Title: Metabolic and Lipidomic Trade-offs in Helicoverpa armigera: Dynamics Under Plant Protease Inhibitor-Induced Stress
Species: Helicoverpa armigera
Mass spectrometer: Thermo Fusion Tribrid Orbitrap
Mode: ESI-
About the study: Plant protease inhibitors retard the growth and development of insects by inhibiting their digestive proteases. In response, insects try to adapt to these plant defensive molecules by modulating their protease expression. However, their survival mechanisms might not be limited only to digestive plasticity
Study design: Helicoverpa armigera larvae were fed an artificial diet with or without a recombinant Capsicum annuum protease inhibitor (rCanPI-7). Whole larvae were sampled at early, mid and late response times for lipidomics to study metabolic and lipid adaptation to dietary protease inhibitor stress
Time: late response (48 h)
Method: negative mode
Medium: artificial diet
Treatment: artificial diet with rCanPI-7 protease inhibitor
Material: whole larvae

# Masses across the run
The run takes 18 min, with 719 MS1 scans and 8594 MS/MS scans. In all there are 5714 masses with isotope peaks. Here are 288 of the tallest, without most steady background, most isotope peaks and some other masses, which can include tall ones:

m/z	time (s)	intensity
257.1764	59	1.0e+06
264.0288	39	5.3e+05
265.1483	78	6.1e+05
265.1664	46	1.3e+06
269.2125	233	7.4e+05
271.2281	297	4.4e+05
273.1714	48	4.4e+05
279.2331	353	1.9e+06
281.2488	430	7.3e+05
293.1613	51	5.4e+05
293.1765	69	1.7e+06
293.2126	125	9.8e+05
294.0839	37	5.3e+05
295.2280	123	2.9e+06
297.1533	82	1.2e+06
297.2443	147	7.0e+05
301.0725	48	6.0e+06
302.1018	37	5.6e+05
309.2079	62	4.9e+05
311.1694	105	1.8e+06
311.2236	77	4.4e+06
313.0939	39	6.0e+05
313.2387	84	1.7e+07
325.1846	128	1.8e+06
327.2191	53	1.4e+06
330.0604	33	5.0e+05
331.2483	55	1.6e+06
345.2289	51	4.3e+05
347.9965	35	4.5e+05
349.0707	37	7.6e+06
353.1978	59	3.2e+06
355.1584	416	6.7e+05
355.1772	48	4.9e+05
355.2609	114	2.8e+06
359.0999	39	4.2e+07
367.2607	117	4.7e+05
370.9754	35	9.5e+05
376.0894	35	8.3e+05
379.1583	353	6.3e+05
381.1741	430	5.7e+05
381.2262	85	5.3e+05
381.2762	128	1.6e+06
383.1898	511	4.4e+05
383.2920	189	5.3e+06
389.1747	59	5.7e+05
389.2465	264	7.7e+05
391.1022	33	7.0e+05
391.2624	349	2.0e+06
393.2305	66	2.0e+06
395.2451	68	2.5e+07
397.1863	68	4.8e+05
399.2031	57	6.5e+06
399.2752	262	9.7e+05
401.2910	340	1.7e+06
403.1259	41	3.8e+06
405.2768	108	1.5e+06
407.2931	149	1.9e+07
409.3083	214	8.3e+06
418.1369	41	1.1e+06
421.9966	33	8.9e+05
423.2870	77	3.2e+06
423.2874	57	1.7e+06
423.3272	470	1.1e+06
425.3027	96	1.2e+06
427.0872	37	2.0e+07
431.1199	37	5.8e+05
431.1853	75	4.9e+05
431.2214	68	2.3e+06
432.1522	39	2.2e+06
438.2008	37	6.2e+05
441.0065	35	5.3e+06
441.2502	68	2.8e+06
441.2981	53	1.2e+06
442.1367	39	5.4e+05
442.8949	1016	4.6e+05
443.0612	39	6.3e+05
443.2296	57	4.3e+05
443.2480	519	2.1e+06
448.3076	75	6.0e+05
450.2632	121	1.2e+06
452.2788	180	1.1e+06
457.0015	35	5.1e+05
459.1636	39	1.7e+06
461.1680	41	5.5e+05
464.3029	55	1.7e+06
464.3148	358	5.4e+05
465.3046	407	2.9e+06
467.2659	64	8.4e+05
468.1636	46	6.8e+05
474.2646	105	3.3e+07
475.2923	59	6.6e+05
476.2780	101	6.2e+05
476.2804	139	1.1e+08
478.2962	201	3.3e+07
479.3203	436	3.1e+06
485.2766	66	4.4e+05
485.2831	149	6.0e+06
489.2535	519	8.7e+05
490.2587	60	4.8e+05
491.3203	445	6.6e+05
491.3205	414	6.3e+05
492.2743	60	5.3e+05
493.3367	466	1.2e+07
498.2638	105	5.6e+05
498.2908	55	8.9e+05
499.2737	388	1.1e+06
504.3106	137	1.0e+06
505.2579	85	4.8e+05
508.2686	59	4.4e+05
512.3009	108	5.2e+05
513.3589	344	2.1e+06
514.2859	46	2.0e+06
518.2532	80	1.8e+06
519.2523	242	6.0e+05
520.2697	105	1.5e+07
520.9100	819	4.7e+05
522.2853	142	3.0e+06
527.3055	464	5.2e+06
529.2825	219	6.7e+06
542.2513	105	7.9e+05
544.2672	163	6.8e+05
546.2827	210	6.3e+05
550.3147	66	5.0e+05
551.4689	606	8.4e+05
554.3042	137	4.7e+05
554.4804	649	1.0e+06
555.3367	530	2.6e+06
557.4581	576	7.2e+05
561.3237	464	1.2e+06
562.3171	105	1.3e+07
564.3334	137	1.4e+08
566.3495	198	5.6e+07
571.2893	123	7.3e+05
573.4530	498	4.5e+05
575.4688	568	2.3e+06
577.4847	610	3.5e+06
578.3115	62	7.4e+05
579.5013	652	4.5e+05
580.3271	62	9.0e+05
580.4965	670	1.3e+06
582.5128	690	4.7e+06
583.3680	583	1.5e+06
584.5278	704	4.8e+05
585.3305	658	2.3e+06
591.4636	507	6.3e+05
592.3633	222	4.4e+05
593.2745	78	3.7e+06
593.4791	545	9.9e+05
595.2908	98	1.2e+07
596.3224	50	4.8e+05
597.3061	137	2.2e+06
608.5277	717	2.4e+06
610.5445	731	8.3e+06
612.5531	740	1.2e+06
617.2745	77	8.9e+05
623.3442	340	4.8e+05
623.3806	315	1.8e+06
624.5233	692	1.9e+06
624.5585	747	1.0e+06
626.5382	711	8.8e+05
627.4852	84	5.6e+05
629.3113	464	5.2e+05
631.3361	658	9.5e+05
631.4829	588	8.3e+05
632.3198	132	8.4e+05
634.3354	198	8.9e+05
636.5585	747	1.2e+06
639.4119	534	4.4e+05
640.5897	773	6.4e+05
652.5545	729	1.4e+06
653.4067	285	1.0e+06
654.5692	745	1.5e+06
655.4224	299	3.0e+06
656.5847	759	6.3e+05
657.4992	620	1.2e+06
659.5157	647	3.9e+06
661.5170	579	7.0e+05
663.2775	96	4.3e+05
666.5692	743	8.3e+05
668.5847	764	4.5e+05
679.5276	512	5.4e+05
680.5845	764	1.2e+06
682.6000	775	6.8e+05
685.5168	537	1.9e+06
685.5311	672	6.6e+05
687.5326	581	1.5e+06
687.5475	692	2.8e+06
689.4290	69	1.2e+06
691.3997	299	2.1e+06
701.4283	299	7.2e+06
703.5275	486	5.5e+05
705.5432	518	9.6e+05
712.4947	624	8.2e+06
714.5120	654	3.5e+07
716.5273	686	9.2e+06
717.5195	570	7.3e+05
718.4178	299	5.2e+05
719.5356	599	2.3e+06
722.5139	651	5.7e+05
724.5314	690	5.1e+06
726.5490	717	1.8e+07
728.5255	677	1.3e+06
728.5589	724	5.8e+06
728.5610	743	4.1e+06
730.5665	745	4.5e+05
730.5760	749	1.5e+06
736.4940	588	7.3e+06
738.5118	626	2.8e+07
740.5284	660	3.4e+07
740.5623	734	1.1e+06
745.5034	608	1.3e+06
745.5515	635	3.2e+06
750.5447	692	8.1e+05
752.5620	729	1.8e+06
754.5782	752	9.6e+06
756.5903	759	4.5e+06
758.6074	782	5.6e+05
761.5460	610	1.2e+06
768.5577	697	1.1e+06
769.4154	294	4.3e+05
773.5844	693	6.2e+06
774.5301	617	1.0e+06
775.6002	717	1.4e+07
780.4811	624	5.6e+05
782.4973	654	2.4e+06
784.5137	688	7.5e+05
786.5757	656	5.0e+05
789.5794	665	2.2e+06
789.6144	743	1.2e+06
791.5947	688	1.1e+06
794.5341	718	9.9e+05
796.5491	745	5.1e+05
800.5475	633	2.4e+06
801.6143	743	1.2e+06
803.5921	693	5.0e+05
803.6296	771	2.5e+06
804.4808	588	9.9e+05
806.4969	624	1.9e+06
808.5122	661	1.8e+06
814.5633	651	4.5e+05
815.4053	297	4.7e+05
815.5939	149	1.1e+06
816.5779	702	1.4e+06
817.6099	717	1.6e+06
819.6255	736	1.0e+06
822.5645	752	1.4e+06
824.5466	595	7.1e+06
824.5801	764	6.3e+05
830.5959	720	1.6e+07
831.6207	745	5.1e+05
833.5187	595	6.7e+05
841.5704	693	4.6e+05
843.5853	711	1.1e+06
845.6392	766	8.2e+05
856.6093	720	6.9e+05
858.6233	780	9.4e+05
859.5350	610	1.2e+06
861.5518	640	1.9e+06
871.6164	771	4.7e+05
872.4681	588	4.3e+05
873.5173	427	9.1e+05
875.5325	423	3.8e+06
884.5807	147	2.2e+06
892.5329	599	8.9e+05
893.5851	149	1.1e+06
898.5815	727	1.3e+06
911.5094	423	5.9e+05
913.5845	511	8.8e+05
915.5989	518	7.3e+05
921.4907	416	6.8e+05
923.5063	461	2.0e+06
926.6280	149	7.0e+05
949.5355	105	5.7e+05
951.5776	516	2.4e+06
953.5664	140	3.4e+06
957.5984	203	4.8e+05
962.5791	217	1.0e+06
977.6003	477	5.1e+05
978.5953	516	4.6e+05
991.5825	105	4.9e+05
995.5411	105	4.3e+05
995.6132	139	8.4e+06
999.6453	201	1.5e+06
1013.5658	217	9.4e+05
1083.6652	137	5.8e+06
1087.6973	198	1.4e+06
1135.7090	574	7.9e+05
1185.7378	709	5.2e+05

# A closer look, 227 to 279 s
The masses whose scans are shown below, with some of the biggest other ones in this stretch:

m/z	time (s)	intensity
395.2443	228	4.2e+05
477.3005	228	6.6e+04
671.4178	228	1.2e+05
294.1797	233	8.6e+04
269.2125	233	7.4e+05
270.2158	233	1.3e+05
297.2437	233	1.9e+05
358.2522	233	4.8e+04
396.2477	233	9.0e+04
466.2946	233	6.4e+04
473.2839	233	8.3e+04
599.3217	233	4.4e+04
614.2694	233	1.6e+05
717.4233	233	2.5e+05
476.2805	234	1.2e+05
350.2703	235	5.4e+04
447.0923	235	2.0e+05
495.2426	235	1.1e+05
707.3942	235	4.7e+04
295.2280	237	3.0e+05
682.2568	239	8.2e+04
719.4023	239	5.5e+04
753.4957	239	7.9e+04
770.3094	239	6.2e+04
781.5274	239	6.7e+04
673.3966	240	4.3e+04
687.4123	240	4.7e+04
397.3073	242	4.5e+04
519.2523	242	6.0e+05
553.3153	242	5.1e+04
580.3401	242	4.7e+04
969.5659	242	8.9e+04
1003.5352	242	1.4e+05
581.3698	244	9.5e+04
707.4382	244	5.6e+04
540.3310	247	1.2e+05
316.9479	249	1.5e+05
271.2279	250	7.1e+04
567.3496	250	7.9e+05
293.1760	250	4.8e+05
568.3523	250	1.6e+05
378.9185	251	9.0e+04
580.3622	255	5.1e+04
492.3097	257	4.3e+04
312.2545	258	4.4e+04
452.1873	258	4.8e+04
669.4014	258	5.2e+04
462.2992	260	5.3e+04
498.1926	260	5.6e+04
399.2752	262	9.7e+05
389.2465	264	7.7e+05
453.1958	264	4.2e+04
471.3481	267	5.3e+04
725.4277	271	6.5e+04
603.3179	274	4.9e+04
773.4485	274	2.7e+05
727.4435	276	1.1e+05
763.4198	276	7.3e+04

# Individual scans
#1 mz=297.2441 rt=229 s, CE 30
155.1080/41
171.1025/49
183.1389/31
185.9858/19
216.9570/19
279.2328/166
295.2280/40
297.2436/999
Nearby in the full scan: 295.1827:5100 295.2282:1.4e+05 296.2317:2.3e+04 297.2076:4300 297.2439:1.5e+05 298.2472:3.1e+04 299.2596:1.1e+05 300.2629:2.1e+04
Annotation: The ion is C18H33O3-.
Fragment ions:
297.2436 C18H33O3- precursor
279.2328 C18H31O2- loss of H2O
183.1389 C11H19O2-
171.1025 C9H15O3-
155.1080 C9H15O2-

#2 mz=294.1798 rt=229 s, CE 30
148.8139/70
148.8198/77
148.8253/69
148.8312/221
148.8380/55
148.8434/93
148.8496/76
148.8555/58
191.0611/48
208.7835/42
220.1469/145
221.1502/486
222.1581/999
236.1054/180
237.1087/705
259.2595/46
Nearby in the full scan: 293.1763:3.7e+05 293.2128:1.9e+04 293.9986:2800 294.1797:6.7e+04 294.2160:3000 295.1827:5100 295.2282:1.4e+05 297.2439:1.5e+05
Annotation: The ion is C17H25O4-. What was isolated is the M+1 isotope of that ion.

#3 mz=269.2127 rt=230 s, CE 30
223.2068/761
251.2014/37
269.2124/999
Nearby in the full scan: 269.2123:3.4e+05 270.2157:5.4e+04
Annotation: The ion is C16H29O3-.
Fragment ions:
269.2124 C16H29O3- precursor
251.2014 C16H27O2- loss of H2O
223.2068 C15H27O- loss of CH2O2

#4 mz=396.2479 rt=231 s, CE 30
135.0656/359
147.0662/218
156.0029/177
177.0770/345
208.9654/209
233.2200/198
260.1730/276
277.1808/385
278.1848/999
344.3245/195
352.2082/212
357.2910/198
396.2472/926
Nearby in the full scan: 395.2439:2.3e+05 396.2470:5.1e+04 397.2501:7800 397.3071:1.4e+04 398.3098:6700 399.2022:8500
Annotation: Best ion formula, uncertain: C22H35O6-. What was isolated is the M+1 isotope of that ion.

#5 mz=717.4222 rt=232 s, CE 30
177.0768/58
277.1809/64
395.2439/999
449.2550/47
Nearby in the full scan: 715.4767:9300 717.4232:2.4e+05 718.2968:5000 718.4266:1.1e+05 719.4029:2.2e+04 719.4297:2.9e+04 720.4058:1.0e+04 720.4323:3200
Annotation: Best ion formula, uncertain: C40H61O11-.
Fragment ions:
449.2550 C25H37O7-
395.2439 C22H35O6-
277.1809 C17H25O3-
177.0768 C7H13O5-

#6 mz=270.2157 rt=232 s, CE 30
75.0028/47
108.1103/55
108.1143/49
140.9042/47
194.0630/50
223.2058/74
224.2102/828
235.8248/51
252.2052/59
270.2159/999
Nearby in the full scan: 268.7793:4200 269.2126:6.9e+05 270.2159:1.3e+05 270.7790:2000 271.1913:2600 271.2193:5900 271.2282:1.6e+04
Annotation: The ion is C16H29O3-. What was isolated is the M+1 isotope of that ion.

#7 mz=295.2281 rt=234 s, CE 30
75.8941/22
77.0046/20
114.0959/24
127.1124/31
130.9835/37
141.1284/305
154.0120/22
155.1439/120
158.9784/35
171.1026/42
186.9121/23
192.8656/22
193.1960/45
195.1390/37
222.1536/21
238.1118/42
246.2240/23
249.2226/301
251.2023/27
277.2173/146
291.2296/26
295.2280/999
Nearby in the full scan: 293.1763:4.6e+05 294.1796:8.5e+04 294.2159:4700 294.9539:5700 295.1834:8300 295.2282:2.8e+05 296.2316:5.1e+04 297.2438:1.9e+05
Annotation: The ion is C18H31O3-. Likely class: Fatty Acyls.
Fragment ions:
295.2280 C18H31O3- precursor
277.2173 C18H29O2- loss of H2O
251.2023 C16H27O2- loss of C2H4O
249.2226 C17H29O- loss of CH2O2
195.1390 C12H19O2-
193.1960 C14H25-
171.1026 C9H15O3-
155.1439 C10H19O-
141.1284 C9H17O-
127.1124 C8H15O-

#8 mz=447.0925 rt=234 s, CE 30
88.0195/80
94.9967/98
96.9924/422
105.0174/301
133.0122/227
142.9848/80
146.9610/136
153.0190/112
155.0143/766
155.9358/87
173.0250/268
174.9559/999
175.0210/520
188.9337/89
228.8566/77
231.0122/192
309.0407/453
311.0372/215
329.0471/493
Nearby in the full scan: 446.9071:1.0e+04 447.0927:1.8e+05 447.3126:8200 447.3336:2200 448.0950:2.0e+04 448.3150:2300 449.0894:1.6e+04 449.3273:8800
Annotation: Likely inorganic or metal-containing ion. A better scan would help confirm this.

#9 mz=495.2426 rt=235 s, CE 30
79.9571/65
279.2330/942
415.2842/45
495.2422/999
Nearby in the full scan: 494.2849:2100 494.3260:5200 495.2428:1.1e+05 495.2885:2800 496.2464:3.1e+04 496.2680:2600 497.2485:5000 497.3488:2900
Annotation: Candidate ion formulas, none certain: C26H39O7S- 0.51. The first would be C26H40O7S as [M-H]-. Assuming C26H39O7S-: assigned ions: 415.2842 C26H39O4-, 279.2330 C18H31O2-. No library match.

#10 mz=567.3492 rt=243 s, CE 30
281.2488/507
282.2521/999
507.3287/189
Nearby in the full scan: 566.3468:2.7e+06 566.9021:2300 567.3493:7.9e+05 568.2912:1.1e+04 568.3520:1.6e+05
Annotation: The ion is C27H53NO9P-. What was isolated is the M+1 isotope of that ion.

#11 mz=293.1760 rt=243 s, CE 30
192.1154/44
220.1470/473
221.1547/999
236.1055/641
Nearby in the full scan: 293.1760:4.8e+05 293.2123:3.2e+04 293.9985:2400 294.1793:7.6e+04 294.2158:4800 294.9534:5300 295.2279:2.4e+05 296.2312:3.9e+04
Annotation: Candidate ion formulas, none certain: C17H25O4- 0.90. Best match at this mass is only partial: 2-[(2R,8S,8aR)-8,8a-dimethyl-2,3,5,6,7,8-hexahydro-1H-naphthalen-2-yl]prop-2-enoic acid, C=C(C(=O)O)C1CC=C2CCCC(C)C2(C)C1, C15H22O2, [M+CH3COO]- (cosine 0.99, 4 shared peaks).

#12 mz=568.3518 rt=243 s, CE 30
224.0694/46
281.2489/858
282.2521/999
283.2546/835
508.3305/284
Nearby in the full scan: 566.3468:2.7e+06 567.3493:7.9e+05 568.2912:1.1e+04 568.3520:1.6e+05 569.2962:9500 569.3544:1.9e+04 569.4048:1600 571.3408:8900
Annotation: Best ion formula, uncertain: C27H53NO9P-. What was isolated is the M+2 isotope of that ion.

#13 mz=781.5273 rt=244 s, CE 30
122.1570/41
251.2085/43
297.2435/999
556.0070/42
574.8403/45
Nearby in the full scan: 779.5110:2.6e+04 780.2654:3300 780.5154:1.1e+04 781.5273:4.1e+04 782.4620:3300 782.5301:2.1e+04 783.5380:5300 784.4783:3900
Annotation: Best ion formula, uncertain: C40H78O12P-.
Fragment ions:
297.2435 C18H33O3-

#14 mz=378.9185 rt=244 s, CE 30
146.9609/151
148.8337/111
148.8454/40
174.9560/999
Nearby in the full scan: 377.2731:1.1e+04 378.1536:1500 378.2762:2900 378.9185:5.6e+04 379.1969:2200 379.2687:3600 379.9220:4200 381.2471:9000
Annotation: Likely inorganic or metal-containing ion.

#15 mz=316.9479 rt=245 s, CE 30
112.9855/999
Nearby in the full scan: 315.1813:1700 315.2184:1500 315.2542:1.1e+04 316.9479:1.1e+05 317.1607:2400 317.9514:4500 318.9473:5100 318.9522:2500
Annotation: Likely inorganic or metal-containing ion.

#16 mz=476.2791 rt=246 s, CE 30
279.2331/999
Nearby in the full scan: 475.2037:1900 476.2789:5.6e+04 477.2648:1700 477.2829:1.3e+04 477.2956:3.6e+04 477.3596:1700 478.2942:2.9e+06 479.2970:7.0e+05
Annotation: Probably LPE 18:2, C23H44NO7P, as [M-H]-.
Fragment ions:
279.2331 C18H31O2-

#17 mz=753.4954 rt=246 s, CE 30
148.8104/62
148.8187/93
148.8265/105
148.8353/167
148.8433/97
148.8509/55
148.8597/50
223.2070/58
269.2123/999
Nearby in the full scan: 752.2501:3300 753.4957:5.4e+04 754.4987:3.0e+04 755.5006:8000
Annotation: Candidate ion formulas, none certain: C38H74O12P- 0.13. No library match.

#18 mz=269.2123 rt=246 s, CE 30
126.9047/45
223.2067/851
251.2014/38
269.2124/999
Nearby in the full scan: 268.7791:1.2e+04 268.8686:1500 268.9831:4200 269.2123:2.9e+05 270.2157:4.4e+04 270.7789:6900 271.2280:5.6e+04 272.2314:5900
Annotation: The ion is C16H29O3-. A better scan would help confirm this.
Fragment ions:
269.2124 C16H29O3- precursor
251.2014 C16H27O2- loss of H2O
223.2067 C15H27O- loss of CH2O2

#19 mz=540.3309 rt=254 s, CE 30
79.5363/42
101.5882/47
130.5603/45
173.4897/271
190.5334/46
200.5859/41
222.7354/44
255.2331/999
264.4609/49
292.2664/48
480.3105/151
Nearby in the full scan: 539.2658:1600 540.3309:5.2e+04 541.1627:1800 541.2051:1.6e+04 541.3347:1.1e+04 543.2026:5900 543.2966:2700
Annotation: Probably LPC 16:0, C24H50NO7P, as [M+HCOO]-.
Fragment ions:
480.3105 C23H47NO7P- loss of C2H4O2
292.2664 C19H34NO-
255.2331 C16H31O2-

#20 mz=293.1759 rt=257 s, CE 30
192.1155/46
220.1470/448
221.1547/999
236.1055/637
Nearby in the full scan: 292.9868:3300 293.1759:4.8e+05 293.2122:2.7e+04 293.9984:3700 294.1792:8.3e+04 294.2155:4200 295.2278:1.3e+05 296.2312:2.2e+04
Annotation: The ion is best explained as C17H25O4-.
Fragment ions:
236.1055 C13H16O4-•
221.1547 C14H21O2- loss of C3H4O2
220.1470 C14H20O2-•

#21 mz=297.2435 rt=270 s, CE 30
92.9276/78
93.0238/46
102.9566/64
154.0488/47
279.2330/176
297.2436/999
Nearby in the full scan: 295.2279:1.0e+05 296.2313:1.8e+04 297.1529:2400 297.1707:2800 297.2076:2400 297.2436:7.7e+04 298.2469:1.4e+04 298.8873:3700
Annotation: The ion is C18H33O3-.

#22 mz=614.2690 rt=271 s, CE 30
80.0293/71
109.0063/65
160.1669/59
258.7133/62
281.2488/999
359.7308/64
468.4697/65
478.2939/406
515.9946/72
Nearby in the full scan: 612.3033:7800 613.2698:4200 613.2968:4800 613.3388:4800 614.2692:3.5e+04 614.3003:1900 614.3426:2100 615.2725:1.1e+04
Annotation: Candidate ion formulas, none certain: C33H39F3N3O3S- 0.43. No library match.

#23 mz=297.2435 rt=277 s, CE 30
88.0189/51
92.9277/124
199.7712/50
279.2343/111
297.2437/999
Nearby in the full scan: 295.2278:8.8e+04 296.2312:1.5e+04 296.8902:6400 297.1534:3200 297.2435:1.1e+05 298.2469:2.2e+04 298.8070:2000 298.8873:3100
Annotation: The ion is C18H33O3-.

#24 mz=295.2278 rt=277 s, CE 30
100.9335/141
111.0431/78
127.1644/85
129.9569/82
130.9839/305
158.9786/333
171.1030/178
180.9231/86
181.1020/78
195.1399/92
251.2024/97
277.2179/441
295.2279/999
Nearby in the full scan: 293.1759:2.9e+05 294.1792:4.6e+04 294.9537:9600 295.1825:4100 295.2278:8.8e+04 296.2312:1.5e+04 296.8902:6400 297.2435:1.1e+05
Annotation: The ion is C18H31O3-.

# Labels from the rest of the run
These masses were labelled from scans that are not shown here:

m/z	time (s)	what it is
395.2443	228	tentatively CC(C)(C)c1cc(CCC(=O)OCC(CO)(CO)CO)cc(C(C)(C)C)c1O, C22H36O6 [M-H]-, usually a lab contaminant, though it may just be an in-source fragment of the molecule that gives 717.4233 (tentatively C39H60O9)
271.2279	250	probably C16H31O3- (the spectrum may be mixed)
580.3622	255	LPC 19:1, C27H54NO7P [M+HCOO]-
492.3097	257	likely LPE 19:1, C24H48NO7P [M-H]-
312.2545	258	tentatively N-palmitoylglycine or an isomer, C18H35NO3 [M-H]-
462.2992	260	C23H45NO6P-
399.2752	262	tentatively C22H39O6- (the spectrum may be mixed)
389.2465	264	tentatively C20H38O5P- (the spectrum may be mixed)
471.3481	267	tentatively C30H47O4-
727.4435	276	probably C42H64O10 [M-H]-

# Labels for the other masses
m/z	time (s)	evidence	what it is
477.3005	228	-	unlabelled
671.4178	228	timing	probably [M-H]- of the molecule that gives 717.4233 (tentatively C39H60O9)
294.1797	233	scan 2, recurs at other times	perhaps an isotope peak of C17H25O4- (perhaps background, or a peak's tail)
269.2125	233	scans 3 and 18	C16H29O3-
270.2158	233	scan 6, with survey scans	probably an isotope peak of 269.2125
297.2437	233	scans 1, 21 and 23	C18H33O3-
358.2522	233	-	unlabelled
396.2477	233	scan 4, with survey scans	probably an isotope peak of 395.2443
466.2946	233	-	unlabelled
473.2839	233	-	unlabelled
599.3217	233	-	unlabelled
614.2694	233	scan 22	unlabelled
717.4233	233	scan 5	tentatively C40H61O11-, which with 671.4178 and 707.3942 fits [M+HCOO]- of C39H60O9
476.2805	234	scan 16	likely LPE 18:2, C23H44NO7P [M-H]-
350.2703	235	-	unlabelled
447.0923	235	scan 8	probably an inorganic or metal-containing ion
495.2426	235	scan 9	unlabelled
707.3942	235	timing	probably [M+Cl]- of the molecule that gives 717.4233 (tentatively C39H60O9)
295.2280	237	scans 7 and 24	C18H31O3-
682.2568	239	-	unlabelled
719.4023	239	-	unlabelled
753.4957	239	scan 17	unlabelled
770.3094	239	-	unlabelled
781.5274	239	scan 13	tentatively C40H78O12P-
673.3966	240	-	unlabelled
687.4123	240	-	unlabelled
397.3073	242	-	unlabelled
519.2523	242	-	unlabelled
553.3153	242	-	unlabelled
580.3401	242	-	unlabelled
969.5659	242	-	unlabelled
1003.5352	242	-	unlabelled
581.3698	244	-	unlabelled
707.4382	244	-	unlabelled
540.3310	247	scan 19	likely LPC 16:0, C24H50NO7P [M+HCOO]-
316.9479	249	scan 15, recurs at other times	probably an inorganic or metal-containing ion (perhaps background, or a peak's tail)
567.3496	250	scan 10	perhaps an isotope peak of C27H53NO9P-
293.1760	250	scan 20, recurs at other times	C17H25O4- (perhaps background, or a peak's tail)
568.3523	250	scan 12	perhaps an isotope peak of C27H53NO9P-
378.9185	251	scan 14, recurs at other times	probably an inorganic or metal-containing ion (perhaps background, or a peak's tail)
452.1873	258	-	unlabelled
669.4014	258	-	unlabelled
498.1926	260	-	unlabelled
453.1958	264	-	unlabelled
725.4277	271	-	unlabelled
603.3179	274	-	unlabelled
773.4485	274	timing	probably [M+HCOO]- of the molecule that gives 727.4435 (C42H64O10)
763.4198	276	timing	probably [M+Cl]- of the molecule that gives 727.4435 (C42H64O10)

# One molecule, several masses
- At 233 s, 3 masses probably come from one molecule, C39H60O9: 717.4233 [M+HCOO]-, 671.4178 [M-H]- and 707.3942 [M+Cl]-.
- At 276 s, 3 masses probably come from one molecule, C42H64O10: 727.4435 [M-H]-, 773.4485 [M+HCOO]- and 763.4198 [M+Cl]-.